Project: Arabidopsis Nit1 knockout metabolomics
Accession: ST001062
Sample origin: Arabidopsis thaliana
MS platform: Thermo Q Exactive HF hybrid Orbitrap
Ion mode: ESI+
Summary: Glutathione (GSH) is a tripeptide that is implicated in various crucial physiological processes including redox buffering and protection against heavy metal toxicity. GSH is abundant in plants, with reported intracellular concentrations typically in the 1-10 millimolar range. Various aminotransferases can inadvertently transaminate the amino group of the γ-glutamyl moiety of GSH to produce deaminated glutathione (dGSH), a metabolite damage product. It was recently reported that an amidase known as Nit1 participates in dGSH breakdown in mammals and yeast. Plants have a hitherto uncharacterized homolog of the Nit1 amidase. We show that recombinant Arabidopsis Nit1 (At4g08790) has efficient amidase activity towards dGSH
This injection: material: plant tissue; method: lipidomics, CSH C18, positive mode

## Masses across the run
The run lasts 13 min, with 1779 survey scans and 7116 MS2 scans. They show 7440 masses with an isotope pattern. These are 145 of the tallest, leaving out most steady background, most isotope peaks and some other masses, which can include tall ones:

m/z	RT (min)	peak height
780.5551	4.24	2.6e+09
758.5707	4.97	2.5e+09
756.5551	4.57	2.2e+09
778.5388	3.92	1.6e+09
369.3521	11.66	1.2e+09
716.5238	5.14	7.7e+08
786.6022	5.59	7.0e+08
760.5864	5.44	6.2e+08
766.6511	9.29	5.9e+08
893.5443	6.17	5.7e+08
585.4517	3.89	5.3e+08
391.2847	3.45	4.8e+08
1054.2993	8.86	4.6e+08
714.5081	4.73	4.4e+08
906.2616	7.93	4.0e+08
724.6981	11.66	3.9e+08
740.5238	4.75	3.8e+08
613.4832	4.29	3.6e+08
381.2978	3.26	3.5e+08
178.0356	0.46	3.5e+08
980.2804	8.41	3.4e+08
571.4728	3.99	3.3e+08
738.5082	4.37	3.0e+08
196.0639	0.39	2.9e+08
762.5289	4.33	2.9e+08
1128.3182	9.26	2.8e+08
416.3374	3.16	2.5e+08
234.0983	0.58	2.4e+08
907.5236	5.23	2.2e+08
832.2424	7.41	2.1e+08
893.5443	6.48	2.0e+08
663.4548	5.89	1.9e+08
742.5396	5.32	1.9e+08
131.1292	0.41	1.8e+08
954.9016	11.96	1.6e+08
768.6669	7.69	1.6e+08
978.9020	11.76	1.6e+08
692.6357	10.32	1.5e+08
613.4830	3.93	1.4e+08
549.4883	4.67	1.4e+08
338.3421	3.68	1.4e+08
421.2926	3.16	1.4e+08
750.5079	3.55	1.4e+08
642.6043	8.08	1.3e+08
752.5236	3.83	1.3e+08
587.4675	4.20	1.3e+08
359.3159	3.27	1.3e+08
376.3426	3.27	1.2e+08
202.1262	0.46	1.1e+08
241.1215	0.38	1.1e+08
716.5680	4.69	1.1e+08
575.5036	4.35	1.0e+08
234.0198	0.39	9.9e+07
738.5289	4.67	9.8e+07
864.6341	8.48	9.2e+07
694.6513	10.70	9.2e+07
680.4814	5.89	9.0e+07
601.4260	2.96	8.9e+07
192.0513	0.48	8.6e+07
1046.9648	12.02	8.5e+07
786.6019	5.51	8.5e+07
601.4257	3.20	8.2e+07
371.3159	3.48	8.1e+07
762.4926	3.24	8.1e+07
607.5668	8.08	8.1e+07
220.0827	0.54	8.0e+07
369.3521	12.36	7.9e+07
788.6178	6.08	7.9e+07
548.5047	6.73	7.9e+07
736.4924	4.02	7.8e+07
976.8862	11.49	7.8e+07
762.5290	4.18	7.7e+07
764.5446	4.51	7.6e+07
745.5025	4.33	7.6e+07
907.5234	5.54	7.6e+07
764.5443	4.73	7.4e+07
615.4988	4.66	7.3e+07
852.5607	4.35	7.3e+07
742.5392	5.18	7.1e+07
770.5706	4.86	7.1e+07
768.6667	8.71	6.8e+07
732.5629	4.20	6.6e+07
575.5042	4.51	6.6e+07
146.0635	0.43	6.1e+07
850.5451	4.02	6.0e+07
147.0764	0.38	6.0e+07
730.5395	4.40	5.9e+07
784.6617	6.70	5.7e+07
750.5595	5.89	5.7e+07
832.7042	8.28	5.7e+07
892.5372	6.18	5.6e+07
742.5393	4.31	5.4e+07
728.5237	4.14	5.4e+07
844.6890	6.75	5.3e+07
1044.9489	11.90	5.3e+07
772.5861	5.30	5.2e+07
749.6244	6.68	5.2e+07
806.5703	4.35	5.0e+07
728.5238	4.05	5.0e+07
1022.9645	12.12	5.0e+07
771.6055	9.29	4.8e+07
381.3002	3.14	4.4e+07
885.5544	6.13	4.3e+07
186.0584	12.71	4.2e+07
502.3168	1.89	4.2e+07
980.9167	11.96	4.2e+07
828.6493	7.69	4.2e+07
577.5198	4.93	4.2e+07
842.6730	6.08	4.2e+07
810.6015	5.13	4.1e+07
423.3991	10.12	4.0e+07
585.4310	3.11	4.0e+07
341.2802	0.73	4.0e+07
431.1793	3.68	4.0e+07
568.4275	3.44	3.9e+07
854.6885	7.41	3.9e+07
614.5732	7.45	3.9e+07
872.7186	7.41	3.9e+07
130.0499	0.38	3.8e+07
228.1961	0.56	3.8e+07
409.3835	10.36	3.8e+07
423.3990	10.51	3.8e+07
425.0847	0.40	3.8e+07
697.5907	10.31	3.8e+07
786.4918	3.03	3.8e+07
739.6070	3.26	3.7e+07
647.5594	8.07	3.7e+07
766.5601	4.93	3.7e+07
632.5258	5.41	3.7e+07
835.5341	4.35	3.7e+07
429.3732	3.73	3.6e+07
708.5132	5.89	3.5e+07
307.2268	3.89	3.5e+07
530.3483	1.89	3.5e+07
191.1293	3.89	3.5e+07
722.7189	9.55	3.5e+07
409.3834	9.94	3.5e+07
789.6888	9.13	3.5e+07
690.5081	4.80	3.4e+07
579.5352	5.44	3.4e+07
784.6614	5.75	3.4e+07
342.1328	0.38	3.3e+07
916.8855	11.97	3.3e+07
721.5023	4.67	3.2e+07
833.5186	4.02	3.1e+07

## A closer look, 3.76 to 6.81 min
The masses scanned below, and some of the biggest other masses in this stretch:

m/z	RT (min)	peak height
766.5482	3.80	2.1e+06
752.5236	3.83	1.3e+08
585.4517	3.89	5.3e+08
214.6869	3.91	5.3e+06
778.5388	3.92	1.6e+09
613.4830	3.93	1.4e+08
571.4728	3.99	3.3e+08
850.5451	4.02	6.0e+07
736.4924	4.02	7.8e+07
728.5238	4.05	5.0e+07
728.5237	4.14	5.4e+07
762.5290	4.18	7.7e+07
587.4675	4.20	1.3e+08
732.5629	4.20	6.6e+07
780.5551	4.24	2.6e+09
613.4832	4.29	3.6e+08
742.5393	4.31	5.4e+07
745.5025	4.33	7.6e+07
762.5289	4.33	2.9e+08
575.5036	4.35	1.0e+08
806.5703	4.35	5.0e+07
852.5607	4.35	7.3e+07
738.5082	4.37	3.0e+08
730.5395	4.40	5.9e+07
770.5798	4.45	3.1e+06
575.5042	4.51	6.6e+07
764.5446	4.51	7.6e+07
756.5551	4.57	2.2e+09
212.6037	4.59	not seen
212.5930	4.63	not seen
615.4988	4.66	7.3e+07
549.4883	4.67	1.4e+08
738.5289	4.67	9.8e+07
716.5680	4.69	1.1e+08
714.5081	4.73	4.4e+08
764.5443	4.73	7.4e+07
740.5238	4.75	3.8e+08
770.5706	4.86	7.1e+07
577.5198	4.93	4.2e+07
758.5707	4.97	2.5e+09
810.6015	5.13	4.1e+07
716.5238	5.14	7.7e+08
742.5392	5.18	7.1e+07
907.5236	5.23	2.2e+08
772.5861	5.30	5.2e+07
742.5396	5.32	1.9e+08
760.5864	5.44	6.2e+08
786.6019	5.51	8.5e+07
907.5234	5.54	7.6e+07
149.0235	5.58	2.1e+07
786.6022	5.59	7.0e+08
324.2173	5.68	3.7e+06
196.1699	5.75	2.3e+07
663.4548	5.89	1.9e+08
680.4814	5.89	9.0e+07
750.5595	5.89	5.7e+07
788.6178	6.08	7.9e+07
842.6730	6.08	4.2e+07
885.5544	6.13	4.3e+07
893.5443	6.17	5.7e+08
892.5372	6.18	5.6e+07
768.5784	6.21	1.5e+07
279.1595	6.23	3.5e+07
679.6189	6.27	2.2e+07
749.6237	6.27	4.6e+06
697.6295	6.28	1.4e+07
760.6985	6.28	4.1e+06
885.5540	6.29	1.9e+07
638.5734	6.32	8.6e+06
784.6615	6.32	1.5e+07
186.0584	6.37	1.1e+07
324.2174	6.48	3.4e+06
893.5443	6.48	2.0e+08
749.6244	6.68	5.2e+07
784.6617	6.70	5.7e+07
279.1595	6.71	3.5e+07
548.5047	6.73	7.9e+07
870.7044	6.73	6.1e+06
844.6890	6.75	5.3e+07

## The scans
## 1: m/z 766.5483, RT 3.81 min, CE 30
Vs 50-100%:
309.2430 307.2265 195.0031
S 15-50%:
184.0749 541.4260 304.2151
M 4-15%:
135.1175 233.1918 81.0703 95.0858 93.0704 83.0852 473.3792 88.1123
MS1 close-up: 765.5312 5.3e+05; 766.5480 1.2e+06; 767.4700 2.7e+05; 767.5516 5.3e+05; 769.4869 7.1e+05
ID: Low-mass fragments fit 95.0858 C7H11+, 93.0704 C7H9+, 88.1123 C5H14N+, 83.0852 C6H11+, 81.0703 C6H9+.

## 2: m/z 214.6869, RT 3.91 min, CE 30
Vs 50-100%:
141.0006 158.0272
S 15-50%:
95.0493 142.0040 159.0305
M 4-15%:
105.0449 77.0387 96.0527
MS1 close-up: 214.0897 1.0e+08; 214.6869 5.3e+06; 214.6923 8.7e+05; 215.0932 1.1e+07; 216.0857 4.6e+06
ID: No confident match or formula. The spectrum may be mixed.

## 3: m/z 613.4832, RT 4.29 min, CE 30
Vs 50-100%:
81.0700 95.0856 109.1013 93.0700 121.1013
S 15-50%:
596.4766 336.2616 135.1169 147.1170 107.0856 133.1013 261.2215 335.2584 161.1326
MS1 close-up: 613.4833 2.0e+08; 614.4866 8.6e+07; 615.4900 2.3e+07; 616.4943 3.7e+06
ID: C39H65O5+; most likely C39H64O5 as [M+H]+. No structure assigned. Confidence 0.88. Likely class: Glycerolipids.
Peak formulas, by exact mass: m/z 335.2584 C21H35O3+ | m/z 261.2215 C18H29O+ | m/z 161.1326 C12H17+ | m/z 147.1170 C11H15+ | m/z 135.1169 C10H15+ | m/z 133.1013 C10H13+ | m/z 109.1013 C8H13+ | m/z 107.0856 C8H11+ | m/z 95.0856 C7H11+ | m/z 93.0700 C7H9+ | m/z 81.0700 C6H9+

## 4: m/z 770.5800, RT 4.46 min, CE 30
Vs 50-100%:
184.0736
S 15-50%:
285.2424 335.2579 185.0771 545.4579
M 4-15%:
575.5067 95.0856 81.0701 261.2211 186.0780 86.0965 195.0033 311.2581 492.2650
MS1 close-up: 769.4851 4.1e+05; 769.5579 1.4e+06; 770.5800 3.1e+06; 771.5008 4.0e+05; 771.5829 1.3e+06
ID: Low-mass fragments fit 95.0856 C7H11+, 86.0965 C5H12N+, 81.0701 C6H9+.

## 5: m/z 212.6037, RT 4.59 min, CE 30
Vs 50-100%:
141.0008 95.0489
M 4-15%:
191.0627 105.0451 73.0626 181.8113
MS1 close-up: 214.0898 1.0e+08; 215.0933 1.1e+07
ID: No confident match or formula.

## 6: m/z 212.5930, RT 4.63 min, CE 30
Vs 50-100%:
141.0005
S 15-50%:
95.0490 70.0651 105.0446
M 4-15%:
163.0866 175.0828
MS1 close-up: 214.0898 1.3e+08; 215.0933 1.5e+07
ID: Unknown.

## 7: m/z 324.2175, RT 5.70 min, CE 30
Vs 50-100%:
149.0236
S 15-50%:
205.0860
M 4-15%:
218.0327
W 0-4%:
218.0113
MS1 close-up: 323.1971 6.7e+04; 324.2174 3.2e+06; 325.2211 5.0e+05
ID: C18H30NO4+; most likely C18H26O4 as [M+NH4]+. No structure assigned. Confidence 0.98. Likely class: Benzene and substituted derivatives.
Peak formulas, by exact mass: m/z 149.0236 C8H5O3+

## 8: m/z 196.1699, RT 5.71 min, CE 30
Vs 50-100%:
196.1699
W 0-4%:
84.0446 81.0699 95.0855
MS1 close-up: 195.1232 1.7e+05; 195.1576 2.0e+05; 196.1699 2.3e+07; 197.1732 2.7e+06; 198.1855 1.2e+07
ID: Composition C12H22NO+; not identified further. Confidence 1.00.
Peak formulas, by exact mass: m/z 196.1699 C12H22NO+ (precursor) | m/z 95.0855 C7H11+ | m/z 84.0446 C4H6NO+ | m/z 81.0699 C6H9+

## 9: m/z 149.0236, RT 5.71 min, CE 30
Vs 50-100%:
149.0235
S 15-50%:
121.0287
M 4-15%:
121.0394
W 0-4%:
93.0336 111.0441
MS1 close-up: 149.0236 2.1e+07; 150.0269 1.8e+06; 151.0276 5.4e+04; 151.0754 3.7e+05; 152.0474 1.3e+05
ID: Composition C8H5O3+; not identified further. Confidence 1.00.
Peak formulas, by exact mass: m/z 149.0235 C8H5O3+ (precursor) | m/z 121.0287 C7H5O2+ | m/z 93.0336 C6H5O+

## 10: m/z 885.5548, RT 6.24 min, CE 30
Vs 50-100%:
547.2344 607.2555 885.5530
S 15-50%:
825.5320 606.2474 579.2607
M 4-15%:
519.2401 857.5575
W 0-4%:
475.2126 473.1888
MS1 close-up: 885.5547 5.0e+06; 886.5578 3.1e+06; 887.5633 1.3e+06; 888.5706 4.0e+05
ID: Tentatively Pheophytin-b, C=Cc1c(C)c2cc3nc(c4c5[nH]c(cc6nc(cc1[nH]2)C(C=O)=C6CC)c(C)c5C(=O)C4C(=O)OC)C(CCC(=O)OCC=C(C)CCCC(C)CCCC(C)CCCC(C)C)C3C or a related isomer (C55H72N4O6, [M+H]+). Confidence 0.65. Likely class: Tetrapyrroles and derivatives.
Peak formulas, by exact mass: m/z 885.5530 C55H73N4O6+ (precursor) | m/z 857.5575 C54H73N4O5+ | m/z 825.5320 C53H69N4O4+ | m/z 607.2555 C35H35N4O6+ | m/z 606.2474 C35H34N4O6+• | m/z 579.2607 C34H35N4O5+ | m/z 547.2344 C33H31N4O4+ | m/z 519.2401 C32H31N4O3+

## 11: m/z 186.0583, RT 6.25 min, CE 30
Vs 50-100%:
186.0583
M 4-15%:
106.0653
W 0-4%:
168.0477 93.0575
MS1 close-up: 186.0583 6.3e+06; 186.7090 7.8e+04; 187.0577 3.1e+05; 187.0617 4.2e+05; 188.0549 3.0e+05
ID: Tentative composition C8H12NO2S+. The call may need more than this one scan. Confidence 0.74.
Peak formulas, by exact mass: m/z 186.0583 C8H12NO2S+ (precursor) | m/z 168.0477 C8H10NOS+ | m/z 106.0653 C7H8N+ | m/z 93.0575 C6H7N+•

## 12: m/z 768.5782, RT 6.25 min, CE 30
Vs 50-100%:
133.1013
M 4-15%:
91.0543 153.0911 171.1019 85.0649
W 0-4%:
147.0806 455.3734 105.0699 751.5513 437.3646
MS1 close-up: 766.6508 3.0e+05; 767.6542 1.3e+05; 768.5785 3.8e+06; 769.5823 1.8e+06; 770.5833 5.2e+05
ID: C47H78NO7+; most likely C47H74O7 as [M+NH4]+. No structure assigned. Confidence 0.81.
Possible structures for C47H74O7 [M+NH4]+ (probability): CCCCCCCCCCCCCCCCCC(=O)OCC(O)C1OC(c2ccc(CCC)cc2)OC2C(CCC)OC(c3ccc(CCC)cc3)OC12 (in silico) 0.08 | CCCCCCCCCCCCCCCCCC(=O)OC(CO)C1OC(c2ccc(CCC)cc2)OC2C(CCC)OC(c3ccc(CCC)cc3)OC12 (in silico) 0.05 | something else 0.87
Peak formulas, by exact mass: m/z 171.1019 C9H15O3+ | m/z 153.0911 C9H13O2+ | m/z 133.1013 C10H13+ | m/z 91.0543 C7H7+ | m/z 85.0649 C5H9O+

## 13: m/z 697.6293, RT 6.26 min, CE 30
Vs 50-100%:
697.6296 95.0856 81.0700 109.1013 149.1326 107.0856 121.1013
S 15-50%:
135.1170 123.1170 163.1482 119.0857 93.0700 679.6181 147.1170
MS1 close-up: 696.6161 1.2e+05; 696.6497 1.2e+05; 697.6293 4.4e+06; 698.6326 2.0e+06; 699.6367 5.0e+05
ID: Tentative composition C50H81O+. Confidence 0.69.
Peak formulas, by exact mass: m/z 697.6296 C50H81O+ (precursor) | m/z 679.6181 C50H79+ | m/z 163.1482 C12H19+ | m/z 149.1326 C11H17+ | m/z 147.1170 C11H15+ | m/z 135.1170 C10H15+ | m/z 123.1170 C9H15+ | m/z 119.0857 C9H11+ | m/z 109.1013 C8H13+ | m/z 107.0856 C8H11+ | m/z 95.0856 C7H11+ | m/z 93.0700 C7H9+ | m/z 81.0700 C6H9+

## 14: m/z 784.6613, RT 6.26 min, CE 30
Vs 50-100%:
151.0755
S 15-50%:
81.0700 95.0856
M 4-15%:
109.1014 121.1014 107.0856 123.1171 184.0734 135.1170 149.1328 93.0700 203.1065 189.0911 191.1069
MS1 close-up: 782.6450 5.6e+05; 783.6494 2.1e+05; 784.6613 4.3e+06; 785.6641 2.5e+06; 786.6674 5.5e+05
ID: Tentative composition C53H86NO3+. Confidence 0.58.
Peak formulas, by exact mass: m/z 203.1065 C13H15O2+ | m/z 191.1069 C12H15O2+ | m/z 189.0911 C12H13O2+ | m/z 151.0755 C9H11O2+ | m/z 149.1328 C11H17+ | m/z 135.1170 C10H15+ | m/z 123.1171 C9H15+ | m/z 109.1014 C8H13+ | m/z 107.0856 C8H11+ | m/z 95.0856 C7H11+ | m/z 93.0700 C7H9+ | m/z 81.0700 C6H9+

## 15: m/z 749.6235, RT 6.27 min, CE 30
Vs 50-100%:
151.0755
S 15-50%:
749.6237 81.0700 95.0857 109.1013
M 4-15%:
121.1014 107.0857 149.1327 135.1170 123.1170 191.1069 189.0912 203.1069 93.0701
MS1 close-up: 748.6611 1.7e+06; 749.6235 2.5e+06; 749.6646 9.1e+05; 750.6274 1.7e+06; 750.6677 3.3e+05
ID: Tentative composition C53H81O2+. Confidence 0.76.
Possible structures for C53H80O2 [M+H]+ (probability): Plastoquinone, CC(C)=CCCC(C)=CCCC(C)=CCCC(C)=CCCC(C)=CCCC(C)=CCCC(C)=CCCC(C)=CCCC(C)=CCC1=CC(=O)C(C)=C(C)C1=O 0.23 | CC(C)=CCCC(C)=CCCC(C)=CCCC(C)=CCCC(C)=CCCC=C(C)CCC(C)=CCCC(C)=CCCC(C)=CCC1=CC(=O)C(C)=C(C)C1=O 0.04 | something else 0.73
Peak formulas, by exact mass: m/z 749.6237 C53H81O2+ (precursor) | m/z 203.1069 C13H15O2+ | m/z 191.1069 C12H15O2+ | m/z 189.0912 C12H13O2+ | m/z 151.0755 C9H11O2+ | m/z 149.1327 C11H17+ | m/z 135.1170 C10H15+ | m/z 123.1170 C9H15+ | m/z 109.1013 C8H13+ | m/z 107.0857 C8H11+ | m/z 95.0857 C7H11+ | m/z 93.0701 C7H9+ | m/z 81.0700 C6H9+

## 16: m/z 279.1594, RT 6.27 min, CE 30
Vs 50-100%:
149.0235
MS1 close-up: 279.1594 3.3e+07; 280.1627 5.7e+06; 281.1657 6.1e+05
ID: Tentatively Dibutyl phthalate, CCCCOC(=O)c1ccccc1C(=O)OCCCC or a related isomer (C16H22O4, [M+H]+). Confidence 0.69.
Possible structures for C16H22O4 [M+H]+ (probability): Dibutyl phthalate, CCCCOC(=O)c1ccccc1C(=O)OCCCC 0.48 | Diisobutyl phthalate, CC(C)COC(=O)c1ccccc1C(=O)OCC(C)C 0.07 | Octyl hydrogen phthalate, CCCCCCCCOC(=O)c1ccccc1C(=O)O 0.05 | MEHP, CCCCC(CC)COC(=O)c1ccccc1C(=O)O 0.04 | something else 0.36
Peak formulas, by exact mass: m/z 149.0235 C8H5O3+

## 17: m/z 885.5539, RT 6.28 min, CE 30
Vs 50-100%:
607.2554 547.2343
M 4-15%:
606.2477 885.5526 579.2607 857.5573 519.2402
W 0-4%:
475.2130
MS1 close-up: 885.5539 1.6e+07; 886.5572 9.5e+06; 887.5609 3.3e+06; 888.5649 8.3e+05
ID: Tentatively Pheophytin-b, C=Cc1c(C)c2cc3nc(c4c5[nH]c(cc6nc(cc1[nH]2)C(C=O)=C6CC)c(C)c5C(=O)C4C(=O)OC)C(CCC(=O)OCC=C(C)CCCC(C)CCCC(C)CCCC(C)C)C3C or a related isomer (C55H72N4O6, [M+H]+). Confidence 0.66.
Peak formulas, by exact mass: m/z 885.5526 C55H73N4O6+ (precursor) | m/z 857.5573 C54H73N4O5+ | m/z 607.2554 C35H35N4O6+ | m/z 606.2477 C35H34N4O6+• | m/z 579.2607 C34H35N4O5+ | m/z 547.2343 C33H31N4O4+ | m/z 519.2402 C32H31N4O3+

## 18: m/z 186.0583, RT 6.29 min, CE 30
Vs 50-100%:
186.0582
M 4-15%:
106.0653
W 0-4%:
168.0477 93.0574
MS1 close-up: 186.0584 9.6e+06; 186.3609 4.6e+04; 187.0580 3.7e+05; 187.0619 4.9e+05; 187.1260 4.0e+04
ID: Tentative composition C8H12NO2S+. The call may need more than this one scan. Confidence 0.74.
Peak formulas, by exact mass: m/z 186.0582 C8H12NO2S+ (precursor) | m/z 168.0477 C8H10NOS+ | m/z 106.0653 C7H8N+ | m/z 93.0574 C6H7N+•

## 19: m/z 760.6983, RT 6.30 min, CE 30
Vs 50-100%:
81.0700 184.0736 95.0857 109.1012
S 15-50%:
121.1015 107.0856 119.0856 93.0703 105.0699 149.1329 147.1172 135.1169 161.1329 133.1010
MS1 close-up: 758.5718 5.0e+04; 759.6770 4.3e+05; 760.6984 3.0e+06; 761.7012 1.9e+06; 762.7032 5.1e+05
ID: Low-mass fragments fit 161.1329 C12H17+, 149.1329 C11H17+, 147.1172 C11H15+, 135.1169 C10H15+, 133.1010 C10H13+, 119.0856 C9H11+, 109.1012 C8H13+, 107.0856 C8H11+, 105.0699 C8H9+, 95.0857 C7H11+, 93.0703 C7H9+, 81.0700 C6H9+.

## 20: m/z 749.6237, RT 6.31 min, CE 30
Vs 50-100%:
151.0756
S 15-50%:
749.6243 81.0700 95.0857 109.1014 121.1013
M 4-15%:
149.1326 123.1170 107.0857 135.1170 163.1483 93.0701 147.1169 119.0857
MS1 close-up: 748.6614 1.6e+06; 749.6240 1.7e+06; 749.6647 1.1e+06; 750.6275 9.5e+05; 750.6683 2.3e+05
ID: Tentative composition C53H81O2+. Confidence 0.76. Likely class: Prenol lipids.
Possible structures for C53H80O2 [M+H]+ (probability): Plastoquinone, CC(C)=CCCC(C)=CCCC(C)=CCCC(C)=CCCC(C)=CCCC(C)=CCCC(C)=CCCC(C)=CCCC(C)=CCC1=CC(=O)C(C)=C(C)C1=O 0.23 | CC(C)=CCCC(C)=CCCC(C)=CCCC(C)=CCCC(C)=CCCC=C(C)CCC(C)=CCCC(C)=CCCC(C)=CCC1=CC(=O)C(C)=C(C)C1=O 0.04 | something else 0.73
Peak formulas, by exact mass: m/z 749.6243 C53H81O2+ (precursor) | m/z 163.1483 C12H19+ | m/z 151.0756 C9H11O2+ | m/z 149.1326 C11H17+ | m/z 147.1169 C11H15+ | m/z 135.1170 C10H15+ | m/z 123.1170 C9H15+ | m/z 119.0857 C9H11+ | m/z 109.1014 C8H13+ | m/z 107.0857 C8H11+ | m/z 95.0857 C7H11+ | m/z 93.0701 C7H9+ | m/z 81.0700 C6H9+

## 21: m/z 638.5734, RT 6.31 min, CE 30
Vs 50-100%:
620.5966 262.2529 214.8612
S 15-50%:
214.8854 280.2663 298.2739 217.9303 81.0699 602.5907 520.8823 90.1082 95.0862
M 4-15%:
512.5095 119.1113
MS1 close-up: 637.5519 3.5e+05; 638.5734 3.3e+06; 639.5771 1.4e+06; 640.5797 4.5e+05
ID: Composition C39H76NO5+; not identified further. This scan alone may not settle the call. Some main peaks are unassigned, so the spectrum may be mixed.

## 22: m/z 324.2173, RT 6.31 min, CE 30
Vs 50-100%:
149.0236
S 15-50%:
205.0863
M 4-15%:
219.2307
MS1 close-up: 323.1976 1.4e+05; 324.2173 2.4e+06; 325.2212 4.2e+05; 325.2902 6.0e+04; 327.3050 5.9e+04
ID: Likely Dipentyl phthalate, CCCCCOC(=O)c1ccccc1C(=O)OCCCCC or a close isomer (C18H26O4, [M+NH4]+). Confidence 0.83.
Peak formulas, by exact mass: m/z 149.0236 C8H5O3+

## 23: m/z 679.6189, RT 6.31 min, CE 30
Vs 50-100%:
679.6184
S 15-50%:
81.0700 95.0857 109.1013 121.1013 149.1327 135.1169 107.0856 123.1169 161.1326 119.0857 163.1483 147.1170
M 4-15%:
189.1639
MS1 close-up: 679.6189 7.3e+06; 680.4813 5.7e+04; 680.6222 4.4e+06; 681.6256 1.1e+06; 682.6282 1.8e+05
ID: Elutes with scan 13, whose fragments include this mass, so it may be a piece formed before the scan. Going by this scan only: Candidate ion formulas, none certain: C50H79+ 0.83. Top candidate: [M+H]+ of C50H78. Under C50H79+: fragment formulas: 189.1639 C14H21+, 163.1483 C12H19+, 161.1326 C12H17+, 149.1327 C11H17+, 147.1170 C11H15+, 135.1169 C10H15+, 123.1169 C9H15+, 119.0857 C9H11+, 109.1013 C8H13+, 107.0856 C8H11+, 95.0857 C7H11+, 81.0700 C6H9+.

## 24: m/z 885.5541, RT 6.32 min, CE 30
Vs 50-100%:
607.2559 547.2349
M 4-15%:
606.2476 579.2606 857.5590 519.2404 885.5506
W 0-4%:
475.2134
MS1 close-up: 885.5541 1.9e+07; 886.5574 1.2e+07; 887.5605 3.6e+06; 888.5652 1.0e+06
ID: Tentatively Pheophytin-b, C=Cc1c(C)c2cc3nc(c4c5[nH]c(cc6nc(cc1[nH]2)C(C=O)=C6CC)c(C)c5C(=O)C4C(=O)OC)C(CCC(=O)OCC=C(C)CCCC(C)CCCC(C)CCCC(C)C)C3C or a related isomer (C55H72N4O6, [M+H]+). Confidence 0.66.
Peak formulas, by exact mass: m/z 885.5506 C55H73N4O6+ (precursor) | m/z 857.5590 C54H73N4O5+ | m/z 607.2559 C35H35N4O6+ | m/z 606.2476 C35H34N4O6+• | m/z 579.2606 C34H35N4O5+ | m/z 547.2349 C33H31N4O4+ | m/z 519.2404 C32H31N4O3+

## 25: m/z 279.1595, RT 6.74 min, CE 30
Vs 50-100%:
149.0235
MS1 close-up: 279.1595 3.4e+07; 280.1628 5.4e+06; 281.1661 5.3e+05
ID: Tentatively Dibutyl phthalate, CCCCOC(=O)c1ccccc1C(=O)OCCCC or a related isomer (C16H22O4, [M+H]+). Confidence 0.64.
Possible structures for C16H22O4 [M+H]+ (probability): Dibutyl phthalate, CCCCOC(=O)c1ccccc1C(=O)OCCCC 0.48 | Diisobutyl phthalate, CC(C)COC(=O)c1ccccc1C(=O)OCC(C)C 0.07 | Octyl hydrogen phthalate, CCCCCCCCOC(=O)c1ccccc1C(=O)O 0.05 | MEHP, CCCCC(CC)COC(=O)c1ccccc1C(=O)O 0.04 | something else 0.36
Peak formulas, by exact mass: m/z 149.0235 C8H5O3+

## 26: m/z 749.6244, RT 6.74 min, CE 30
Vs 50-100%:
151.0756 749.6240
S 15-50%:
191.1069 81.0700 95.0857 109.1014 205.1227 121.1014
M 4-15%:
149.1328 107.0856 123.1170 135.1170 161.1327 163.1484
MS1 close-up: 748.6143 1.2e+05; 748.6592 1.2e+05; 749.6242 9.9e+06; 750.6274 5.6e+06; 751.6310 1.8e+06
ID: Tentative composition C53H81O2+. Confidence 0.76.
Possible structures for C53H80O2 [M+H]+ (probability): Plastoquinone, CC(C)=CCCC(C)=CCCC(C)=CCCC(C)=CCCC(C)=CCCC(C)=CCCC(C)=CCCC(C)=CCCC(C)=CCC1=CC(=O)C(C)=C(C)C1=O 0.23 | CC(C)=CCCC(C)=CCCC(C)=CCCC(C)=CCCC(C)=CCCC=C(C)CCC(C)=CCCC(C)=CCCC(C)=CCC1=CC(=O)C(C)=C(C)C1=O 0.04 | something else 0.73
Peak formulas, by exact mass: m/z 749.6240 C53H81O2+ (precursor) | m/z 205.1227 C13H17O2+ | m/z 191.1069 C12H15O2+ | m/z 163.1484 C12H19+ | m/z 161.1327 C12H17+ | m/z 151.0756 C9H11O2+ | m/z 149.1328 C11H17+ | m/z 135.1170 C10H15+ | m/z 123.1170 C9H15+ | m/z 109.1014 C8H13+ | m/z 107.0856 C8H11+ | m/z 95.0857 C7H11+ | m/z 81.0700 C6H9+

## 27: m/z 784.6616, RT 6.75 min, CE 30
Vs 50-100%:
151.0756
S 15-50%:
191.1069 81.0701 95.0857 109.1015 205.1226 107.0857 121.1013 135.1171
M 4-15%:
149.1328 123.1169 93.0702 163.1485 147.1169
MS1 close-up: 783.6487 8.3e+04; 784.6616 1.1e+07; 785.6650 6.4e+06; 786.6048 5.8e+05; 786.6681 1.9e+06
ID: Tentative composition C53H86NO3+. Confidence 0.58.
Peak formulas, by exact mass: m/z 205.1226 C13H17O2+ | m/z 191.1069 C12H15O2+ | m/z 163.1485 C12H19+ | m/z 151.0756 C9H11O2+ | m/z 149.1328 C11H17+ | m/z 147.1169 C11H15+ | m/z 135.1171 C10H15+ | m/z 123.1169 C9H15+ | m/z 109.1015 C8H13+ | m/z 107.0857 C8H11+ | m/z 95.0857 C7H11+ | m/z 93.0702 C7H9+ | m/z 81.0701 C6H9+

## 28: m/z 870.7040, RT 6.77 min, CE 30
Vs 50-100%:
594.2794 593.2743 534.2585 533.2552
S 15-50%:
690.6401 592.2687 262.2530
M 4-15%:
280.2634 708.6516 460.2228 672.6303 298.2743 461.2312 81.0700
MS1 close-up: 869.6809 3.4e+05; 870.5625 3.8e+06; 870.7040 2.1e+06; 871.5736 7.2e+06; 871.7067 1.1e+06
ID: Tentative composition C50H96NO10+. Some main peaks are unassigned, so the spectrum may be mixed. The spectrum may be mixed.

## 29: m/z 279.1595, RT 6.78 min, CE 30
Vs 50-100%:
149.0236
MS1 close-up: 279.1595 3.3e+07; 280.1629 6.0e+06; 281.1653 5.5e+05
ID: Tentatively Dibutyl phthalate, CCCCOC(=O)c1ccccc1C(=O)OCCCC or a related isomer (C16H22O4, [M+H]+). Confidence 0.64.
Possible structures for C16H22O4 [M+H]+ (probability): Dibutyl phthalate, CCCCOC(=O)c1ccccc1C(=O)OCCCC 0.48 | Diisobutyl phthalate, CC(C)COC(=O)c1ccccc1C(=O)OCC(C)C 0.08 | Octyl hydrogen phthalate, CCCCCCCCOC(=O)c1ccccc1C(=O)O 0.05 | MEHP, CCCCC(CC)COC(=O)c1ccccc1C(=O)O 0.04 | something else 0.35
Peak formulas, by exact mass: m/z 149.0236 C8H5O3+

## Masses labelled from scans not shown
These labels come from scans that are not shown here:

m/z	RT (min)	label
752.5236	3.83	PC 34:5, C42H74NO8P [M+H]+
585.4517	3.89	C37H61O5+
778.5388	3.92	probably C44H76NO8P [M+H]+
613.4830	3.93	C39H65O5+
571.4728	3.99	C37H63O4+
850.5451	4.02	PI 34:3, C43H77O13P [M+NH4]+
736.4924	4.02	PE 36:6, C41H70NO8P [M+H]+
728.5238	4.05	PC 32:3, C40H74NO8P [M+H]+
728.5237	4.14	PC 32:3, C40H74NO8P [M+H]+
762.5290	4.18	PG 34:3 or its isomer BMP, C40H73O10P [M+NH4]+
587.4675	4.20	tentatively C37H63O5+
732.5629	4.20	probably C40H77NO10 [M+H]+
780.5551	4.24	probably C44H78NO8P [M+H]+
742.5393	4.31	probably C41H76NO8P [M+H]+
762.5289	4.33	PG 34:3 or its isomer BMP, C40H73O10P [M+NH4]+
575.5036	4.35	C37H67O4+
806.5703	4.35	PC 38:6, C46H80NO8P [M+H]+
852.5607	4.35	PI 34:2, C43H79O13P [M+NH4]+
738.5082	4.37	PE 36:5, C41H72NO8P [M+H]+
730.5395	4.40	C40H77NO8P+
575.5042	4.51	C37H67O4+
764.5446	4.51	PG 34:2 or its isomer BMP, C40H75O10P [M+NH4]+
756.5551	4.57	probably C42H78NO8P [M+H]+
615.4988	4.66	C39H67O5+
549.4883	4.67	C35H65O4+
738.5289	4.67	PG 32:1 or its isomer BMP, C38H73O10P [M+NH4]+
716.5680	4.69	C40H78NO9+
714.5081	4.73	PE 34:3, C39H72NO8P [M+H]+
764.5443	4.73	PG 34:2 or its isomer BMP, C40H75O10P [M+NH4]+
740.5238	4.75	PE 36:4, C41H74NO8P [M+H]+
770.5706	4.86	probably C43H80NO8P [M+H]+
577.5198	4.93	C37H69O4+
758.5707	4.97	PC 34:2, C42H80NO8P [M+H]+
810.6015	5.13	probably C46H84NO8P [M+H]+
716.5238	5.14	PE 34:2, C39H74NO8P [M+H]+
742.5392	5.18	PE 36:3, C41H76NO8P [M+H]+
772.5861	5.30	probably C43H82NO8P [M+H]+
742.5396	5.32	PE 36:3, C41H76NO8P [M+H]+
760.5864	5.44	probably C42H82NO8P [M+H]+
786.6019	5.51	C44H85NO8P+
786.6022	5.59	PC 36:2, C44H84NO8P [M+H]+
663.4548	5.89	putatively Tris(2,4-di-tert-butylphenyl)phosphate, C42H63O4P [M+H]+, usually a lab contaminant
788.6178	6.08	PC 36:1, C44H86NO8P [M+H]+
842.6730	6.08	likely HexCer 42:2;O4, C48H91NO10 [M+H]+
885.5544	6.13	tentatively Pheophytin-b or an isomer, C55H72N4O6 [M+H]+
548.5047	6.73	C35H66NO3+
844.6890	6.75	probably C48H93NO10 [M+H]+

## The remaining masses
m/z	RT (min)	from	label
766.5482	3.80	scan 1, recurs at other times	unknown (perhaps background, or a peak's tail)
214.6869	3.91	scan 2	unknown
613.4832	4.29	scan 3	probably C39H64O5 [M+H]+
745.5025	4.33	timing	probably [M+H]+ of the molecule that gives 762.5289 (PG 34:3 or its isomer BMP)
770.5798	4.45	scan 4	unknown
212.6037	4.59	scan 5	unknown
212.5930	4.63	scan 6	unknown
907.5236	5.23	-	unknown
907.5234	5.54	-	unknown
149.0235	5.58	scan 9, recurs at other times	C8H5O3+ (perhaps background, or a peak's tail)
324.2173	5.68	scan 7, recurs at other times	probably C18H26O4 [M+NH4]+ (perhaps background, or a peak's tail)
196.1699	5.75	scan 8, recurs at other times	C12H22NO+ (perhaps background, or a peak's tail)
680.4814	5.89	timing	probably [M+NH4]+ of the molecule that gives 663.4548 (putatively Tris(2,4-di-tert-butylphenyl)phosphate), usually a lab contaminant
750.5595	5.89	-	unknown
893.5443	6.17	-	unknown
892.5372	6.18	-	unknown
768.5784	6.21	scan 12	probably C47H74O7 [M+NH4]+
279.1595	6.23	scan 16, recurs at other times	tentatively Dibutyl phthalate or an isomer, C16H22O4 [M+H]+, usually a lab contaminant (perhaps background, or a peak's tail)
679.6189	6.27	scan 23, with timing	probably an in-source fragment of the molecule that gives 697.6295 (tentatively C50H81O+)
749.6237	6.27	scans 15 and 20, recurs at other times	tentatively C53H81O2+ (perhaps background, or a peak's tail)
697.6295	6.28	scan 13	tentatively C50H81O+
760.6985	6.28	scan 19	unknown
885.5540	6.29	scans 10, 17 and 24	tentatively Pheophytin-b or an isomer, C55H72N4O6 [M+H]+
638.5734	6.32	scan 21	probably C39H76NO5+ (the spectrum may be mixed)
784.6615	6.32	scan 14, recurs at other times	tentatively C53H86NO3+ (perhaps background, or a peak's tail)
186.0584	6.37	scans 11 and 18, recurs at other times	tentatively C8H12NO2S+ (perhaps background, or a peak's tail)
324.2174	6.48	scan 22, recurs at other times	likely Dipentyl phthalate or an isomer, C18H26O4 [M+NH4]+, usually a lab contaminant (perhaps background, or a peak's tail)
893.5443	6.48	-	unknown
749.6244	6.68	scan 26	tentatively C53H81O2+
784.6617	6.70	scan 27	tentatively C53H86NO3+
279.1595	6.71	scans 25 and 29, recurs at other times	tentatively Dibutyl phthalate or an isomer, C16H22O4 [M+H]+, usually a lab contaminant (perhaps background, or a peak's tail)
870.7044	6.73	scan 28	tentatively C50H96NO10+ (the spectrum may be mixed)

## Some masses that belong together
- At 4.33 min, 2 masses probably come from one molecule, PG 34:3 or its isomer BMP (C40H73O10P): 762.5289 [M+NH4]+ and 745.5025 [M+H]+.
- At 5.89 min, 2 masses probably come from one molecule, putatively Tris(2,4-di-tert-butylphenyl)phosphate (C42H63O4P), usually a lab contaminant: 663.4548 [M+H]+ and 680.4814 [M+NH4]+.